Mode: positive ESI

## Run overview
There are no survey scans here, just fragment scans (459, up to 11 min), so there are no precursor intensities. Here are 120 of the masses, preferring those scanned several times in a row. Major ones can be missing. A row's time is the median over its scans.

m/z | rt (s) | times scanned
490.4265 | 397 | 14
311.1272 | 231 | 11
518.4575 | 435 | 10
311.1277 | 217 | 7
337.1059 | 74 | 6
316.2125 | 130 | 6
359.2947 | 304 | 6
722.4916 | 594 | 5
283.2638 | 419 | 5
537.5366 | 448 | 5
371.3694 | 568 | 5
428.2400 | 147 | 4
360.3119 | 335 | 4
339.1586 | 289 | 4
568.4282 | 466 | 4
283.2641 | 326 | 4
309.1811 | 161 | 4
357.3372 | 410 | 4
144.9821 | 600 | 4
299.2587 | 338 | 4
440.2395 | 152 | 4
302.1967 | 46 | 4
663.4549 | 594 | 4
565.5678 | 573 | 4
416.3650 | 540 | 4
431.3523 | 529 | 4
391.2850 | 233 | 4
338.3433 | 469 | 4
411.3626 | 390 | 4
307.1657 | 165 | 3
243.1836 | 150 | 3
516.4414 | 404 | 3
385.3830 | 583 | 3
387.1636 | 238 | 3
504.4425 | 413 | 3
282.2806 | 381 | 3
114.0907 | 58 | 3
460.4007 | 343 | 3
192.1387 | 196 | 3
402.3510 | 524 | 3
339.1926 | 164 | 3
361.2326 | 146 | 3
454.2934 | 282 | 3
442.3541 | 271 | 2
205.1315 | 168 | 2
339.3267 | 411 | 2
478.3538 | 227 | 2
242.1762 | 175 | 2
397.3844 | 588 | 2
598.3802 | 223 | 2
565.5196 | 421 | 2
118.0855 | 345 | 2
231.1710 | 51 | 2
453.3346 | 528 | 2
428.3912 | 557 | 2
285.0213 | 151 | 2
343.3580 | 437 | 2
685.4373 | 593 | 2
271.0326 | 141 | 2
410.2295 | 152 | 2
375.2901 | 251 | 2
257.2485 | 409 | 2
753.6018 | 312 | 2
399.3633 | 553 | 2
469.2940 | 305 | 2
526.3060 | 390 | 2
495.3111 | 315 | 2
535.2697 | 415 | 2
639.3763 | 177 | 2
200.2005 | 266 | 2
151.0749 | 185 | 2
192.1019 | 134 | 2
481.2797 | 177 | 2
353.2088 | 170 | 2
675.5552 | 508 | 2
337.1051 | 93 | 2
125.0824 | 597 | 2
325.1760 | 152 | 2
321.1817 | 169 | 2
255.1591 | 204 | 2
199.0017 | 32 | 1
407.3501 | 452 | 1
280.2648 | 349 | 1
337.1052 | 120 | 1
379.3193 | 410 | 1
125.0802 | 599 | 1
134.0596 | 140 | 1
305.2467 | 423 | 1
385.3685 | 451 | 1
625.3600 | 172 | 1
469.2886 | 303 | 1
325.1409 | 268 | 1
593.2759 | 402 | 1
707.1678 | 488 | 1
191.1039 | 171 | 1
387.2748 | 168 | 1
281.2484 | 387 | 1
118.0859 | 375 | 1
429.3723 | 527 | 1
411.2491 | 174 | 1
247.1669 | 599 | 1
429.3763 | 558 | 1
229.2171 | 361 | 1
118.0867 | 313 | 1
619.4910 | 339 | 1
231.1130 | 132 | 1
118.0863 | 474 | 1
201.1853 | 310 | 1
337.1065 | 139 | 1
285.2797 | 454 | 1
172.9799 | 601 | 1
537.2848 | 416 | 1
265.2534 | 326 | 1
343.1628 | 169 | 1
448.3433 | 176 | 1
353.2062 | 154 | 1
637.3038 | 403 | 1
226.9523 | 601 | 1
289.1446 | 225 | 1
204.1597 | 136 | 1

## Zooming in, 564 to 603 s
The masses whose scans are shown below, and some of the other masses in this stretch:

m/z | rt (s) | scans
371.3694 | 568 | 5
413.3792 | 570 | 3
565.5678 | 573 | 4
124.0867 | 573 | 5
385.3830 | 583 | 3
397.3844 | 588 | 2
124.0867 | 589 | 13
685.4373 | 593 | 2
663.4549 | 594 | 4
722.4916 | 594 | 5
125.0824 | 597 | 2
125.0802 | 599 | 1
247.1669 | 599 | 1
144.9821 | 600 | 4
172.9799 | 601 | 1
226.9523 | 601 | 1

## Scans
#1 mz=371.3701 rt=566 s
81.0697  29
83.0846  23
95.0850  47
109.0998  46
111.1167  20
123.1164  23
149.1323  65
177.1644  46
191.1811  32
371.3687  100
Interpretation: Composition C27H47+; not identified further.

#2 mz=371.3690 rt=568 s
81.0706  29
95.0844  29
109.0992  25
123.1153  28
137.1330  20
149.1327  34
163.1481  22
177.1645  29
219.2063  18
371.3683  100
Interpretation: Ion formula probably C27H47+.

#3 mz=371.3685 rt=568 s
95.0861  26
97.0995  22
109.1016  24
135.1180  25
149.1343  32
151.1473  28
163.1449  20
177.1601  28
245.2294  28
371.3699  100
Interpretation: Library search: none. No confident formula. Fragments with one fitting formula: 151.1473 C11H19+, 109.1016 C8H13+, 95.0861 C7H11+.

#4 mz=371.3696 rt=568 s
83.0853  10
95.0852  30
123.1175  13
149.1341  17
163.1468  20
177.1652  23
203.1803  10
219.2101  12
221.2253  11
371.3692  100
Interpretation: Ion formula probably C27H47+. This scan alone may not settle the call.
Assigned peaks:
- 371.3692 = precursor
- 221.2253 = C16H29+ loss of C11H18
- 219.2101 = C16H27+ loss of C11H20
- 203.1803 = C15H23+ loss of C12H24
- 163.1468 = C12H19+
- 123.1175 = C9H15+
- 95.0852 = C7H11+
- 83.0853 = C6H11+

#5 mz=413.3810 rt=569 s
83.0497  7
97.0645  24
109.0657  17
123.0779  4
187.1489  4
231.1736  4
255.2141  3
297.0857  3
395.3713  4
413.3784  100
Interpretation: Ion formula probably C29H49O+. This scan alone may not settle the call.
Assigned peaks:
- 413.3784 = precursor
- 231.1736 = C16H23O+ loss of C13H26
- 187.1489 = C14H19+
- 109.0657 = C7H9O+
- 97.0645 = C6H9O+
- 83.0497 = C5H7O+
Chance of each structure for C29H48O [M+H]+:
- CCC1CC2=CC(=O)CCC2(C)C2CCC3(C)C(C(C)CCCC(C)C)CCC3C12 0.07
- CC(C)CCCC(C)C1CCC2C3C(CCC12C)C1(C)CCC(=O)C=C1CC3(C)C 0.06
- CC(C)C(C)CCC(C)C1CCC2C3C(C)CC4=CC(=O)CCC4(C)C3CCC12C 0.04
- something else 0.83

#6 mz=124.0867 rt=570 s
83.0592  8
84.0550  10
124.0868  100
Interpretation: Composition C6H10N3+; not identified further. This scan alone may not settle the call.
Assigned peaks:
- 124.0868 = precursor
- 84.0550 = C3H6N3+ loss of C3H4
- 83.0592 = C4H7N2+ loss of C2H3N

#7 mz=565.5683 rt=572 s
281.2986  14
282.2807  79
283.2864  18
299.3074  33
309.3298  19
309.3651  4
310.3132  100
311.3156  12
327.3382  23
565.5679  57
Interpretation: Composition C36H73N2O2+; not identified further.

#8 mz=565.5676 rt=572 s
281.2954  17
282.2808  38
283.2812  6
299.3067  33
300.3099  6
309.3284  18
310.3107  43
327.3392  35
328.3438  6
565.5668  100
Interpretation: Likely N-[2-(hexadecanoylamino)ethyl]octadecanamide, CCCCCCCCCCCCCCCCCC(=O)NCCNC(=O)CCCCCCCCCCCCCCC or a close isomer (C36H72N2O2, [M+H]+).
Assigned peaks:
- 565.5668 = precursor
- 310.3107 = C20H40NO+
- 299.3067 = C18H39N2O+
- 282.2808 = C18H36NO+
- 281.2954 = C18H37N2+

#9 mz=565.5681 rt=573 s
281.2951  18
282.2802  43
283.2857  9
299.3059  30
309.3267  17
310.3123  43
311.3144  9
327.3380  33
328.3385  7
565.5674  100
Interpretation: Likely N-[2-(hexadecanoylamino)ethyl]octadecanamide, CCCCCCCCCCCCCCCCCC(=O)NCCNC(=O)CCCCCCCCCCCCCCC or a close isomer (C36H72N2O2, [M+H]+). Likely class: Fatty Acyls.
Assigned peaks:
- 565.5674 = precursor
- 327.3380 = C20H43N2O+
- 310.3123 = C20H40NO+
- 309.3267 = C20H41N2+
- 299.3059 = C18H39N2O+
- 282.2802 = C18H36NO+
- 281.2951 = C18H37N2+

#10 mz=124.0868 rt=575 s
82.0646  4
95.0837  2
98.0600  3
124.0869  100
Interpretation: C6H10N3+; most likely C6H9N3 as [M+H]+. No structure assigned.

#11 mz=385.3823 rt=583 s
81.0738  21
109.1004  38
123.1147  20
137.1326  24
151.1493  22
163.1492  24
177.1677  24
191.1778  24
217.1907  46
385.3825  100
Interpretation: Ion formula probably C28H49+. This scan alone may not settle the call. Some main peaks are unassigned, so the spectrum may be mixed.

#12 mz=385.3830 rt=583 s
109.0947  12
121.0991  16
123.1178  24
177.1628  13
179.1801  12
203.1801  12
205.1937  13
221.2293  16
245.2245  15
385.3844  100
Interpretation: Ion formula probably C28H49+.

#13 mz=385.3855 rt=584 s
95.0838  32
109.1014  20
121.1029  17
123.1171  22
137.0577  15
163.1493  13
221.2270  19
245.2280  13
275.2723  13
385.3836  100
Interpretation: Ion formula probably C28H49+. This scan alone may not settle the call.

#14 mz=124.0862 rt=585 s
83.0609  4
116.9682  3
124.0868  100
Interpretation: Ion formula probably C6H10N3+. This scan alone may not settle the call.
Assigned peaks:
- 124.0868 = precursor
- 83.0609 = C4H7N2+ loss of C2H3N

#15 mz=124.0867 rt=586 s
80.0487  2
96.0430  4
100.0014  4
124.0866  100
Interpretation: Composition C6H10N3+; not identified further. This scan alone may not settle the call.

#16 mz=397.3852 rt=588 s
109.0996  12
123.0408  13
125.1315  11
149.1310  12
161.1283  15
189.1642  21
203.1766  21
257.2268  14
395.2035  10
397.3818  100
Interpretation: Composition C29H49+; not identified further. This scan alone may not settle the call.

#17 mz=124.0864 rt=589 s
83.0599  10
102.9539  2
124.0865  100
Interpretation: Composition C6H10N3+; not identified further. This scan alone may not settle the call.
Assigned peaks:
- 124.0865 = precursor
- 83.0599 = C4H7N2+ loss of C2H3N

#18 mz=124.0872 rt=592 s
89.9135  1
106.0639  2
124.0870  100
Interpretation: Composition C6H10N3+; not identified further. This scan alone may not settle the call.

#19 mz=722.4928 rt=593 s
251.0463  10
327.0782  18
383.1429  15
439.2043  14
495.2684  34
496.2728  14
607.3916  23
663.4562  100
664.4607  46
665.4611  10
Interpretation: Ion formula probably C44H69NO5P+.
Assigned peaks:
- 663.4562 = C42H64O4P+ loss of C2H5NO
- 607.3916 = C38H56O4P+ loss of C6H13NO
- 495.2684 = C30H40O4P+
- 439.2043 = C26H32O4P+
- 251.0463 = C12H12O4P+

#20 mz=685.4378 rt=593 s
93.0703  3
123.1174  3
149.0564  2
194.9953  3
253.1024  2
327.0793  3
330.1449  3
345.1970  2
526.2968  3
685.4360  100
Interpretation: Composition C42H63NaO4P+; not identified further. This ion alone may not settle the call.

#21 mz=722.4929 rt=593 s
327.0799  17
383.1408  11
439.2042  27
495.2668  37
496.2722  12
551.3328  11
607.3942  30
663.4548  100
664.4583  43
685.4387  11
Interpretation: Ion formula probably C44H69NO5P+.
Assigned peaks:
- 663.4548 = C42H64O4P+ loss of C2H5NO
- 495.2668 = C30H40O4P+
- 439.2042 = C26H32O4P+

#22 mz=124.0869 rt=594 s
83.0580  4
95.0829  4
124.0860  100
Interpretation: Composition C6H10N3+; not identified further. This scan alone may not settle the call.

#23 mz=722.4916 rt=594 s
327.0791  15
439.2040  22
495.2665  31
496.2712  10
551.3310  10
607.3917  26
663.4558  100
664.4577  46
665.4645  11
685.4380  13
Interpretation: Ion formula probably C44H69NO5P+.
Assigned peaks:
- 665.4645 = C42H66O4P+ loss of C2H3NO
- 663.4558 = C42H64O4P+ loss of C2H5NO
- 607.3917 = C38H56O4P+ loss of C6H13NO
- 551.3310 = C34H48O4P+ loss of C10H21NO
- 495.2665 = C30H40O4P+
- 439.2040 = C26H32O4P+

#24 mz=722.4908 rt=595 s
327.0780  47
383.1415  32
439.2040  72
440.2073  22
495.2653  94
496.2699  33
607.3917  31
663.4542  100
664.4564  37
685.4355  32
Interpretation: Ion formula probably C44H69NO5P+.
Assigned peaks:
- 663.4542 = C42H64O4P+ loss of C2H5NO
- 607.3917 = C38H56O4P+ loss of C6H13NO
- 495.2653 = C30H40O4P+
- 439.2040 = C26H32O4P+

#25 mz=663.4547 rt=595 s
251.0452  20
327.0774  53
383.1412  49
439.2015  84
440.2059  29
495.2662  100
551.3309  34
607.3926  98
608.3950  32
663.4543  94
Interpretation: [M+H]+ of Tris(2,4-di-tert-butylphenyl)phosphate (C42H63O4P); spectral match. CC(C)(C)c1ccc(OP(=O)(Oc2ccc(C(C)(C)C)cc2C(C)(C)C)Oc2ccc(C(C)(C)C)cc2C(C)(C)C)c(C(C)(C)C)c1. Class: Organic phosphoric acids and derivatives.
Assigned peaks:
- 663.4543 = precursor
- 607.3926 = C38H56O4P+ loss of C4H8
- 551.3309 = C34H48O4P+ loss of C8H16
- 495.2662 = C30H40O4P+ loss of C12H24
- 439.2015 = C26H32O4P+
- 383.1412 = C22H24O4P+
- 327.0774 = C18H16O4P+

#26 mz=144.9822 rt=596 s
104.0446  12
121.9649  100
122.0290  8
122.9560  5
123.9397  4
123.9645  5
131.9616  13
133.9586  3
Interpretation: Reads as inorganic or metal-containing ion.

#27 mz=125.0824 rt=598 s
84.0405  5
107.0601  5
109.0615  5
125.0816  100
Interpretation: Ion formula probably C5H9N4+. This scan alone may not settle the call.

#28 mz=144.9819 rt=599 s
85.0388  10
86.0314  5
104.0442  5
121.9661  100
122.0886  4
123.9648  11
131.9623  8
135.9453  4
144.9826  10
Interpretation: Reads as inorganic or metal-containing ion.

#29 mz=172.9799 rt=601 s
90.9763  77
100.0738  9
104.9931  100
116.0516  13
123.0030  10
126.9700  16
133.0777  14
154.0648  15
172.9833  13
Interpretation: Reads as salt cluster ion (C3H4O4Na3+). This scan alone may not settle the call.

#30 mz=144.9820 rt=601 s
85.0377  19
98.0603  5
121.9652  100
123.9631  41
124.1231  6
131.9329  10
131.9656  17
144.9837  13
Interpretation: Reads as inorganic or metal-containing ion.

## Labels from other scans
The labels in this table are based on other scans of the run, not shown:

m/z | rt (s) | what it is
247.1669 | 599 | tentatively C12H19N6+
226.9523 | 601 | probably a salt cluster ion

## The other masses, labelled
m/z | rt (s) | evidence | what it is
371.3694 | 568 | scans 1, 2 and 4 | probably C27H47+
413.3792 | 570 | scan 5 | tentatively C29H49O+
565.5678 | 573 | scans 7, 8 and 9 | likely N-[2-(hexadecanoylamino)ethyl]octadecanamide or an isomer, C36H72N2O2 [M+H]+, usually a lab contaminant
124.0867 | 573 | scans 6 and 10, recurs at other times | probably C6H9N3 [M+H]+ (perhaps background, or a peak's tail)
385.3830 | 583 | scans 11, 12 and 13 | tentatively C28H49+ (the spectrum may be mixed)
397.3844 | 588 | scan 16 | probably C29H49+
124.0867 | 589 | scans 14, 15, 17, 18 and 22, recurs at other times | tentatively C6H10N3+ (perhaps background, or a peak's tail)
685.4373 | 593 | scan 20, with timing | probably [M+Na]+ of the molecule that gives 663.4549 (putatively Tris(2,4-di-tert-butylphenyl)phosphate), usually a lab contaminant
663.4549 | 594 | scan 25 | putatively Tris(2,4-di-tert-butylphenyl)phosphate, C42H63O4P [M+H]+, usually a lab contaminant
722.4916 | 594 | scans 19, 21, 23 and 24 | tentatively C44H69NO5P+
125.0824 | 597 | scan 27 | tentatively C5H9N4+
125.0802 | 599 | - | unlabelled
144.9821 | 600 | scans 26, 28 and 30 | probably an inorganic or metal-containing ion
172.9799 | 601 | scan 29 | probably a salt cluster ion

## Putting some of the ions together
- At 594 s, 2 masses probably come from one molecule, putatively Tris(2,4-di-tert-butylphenyl)phosphate (C42H63O4P), usually a lab contaminant: 663.4549 [M+H]+ and 685.4373 [M+Na]+.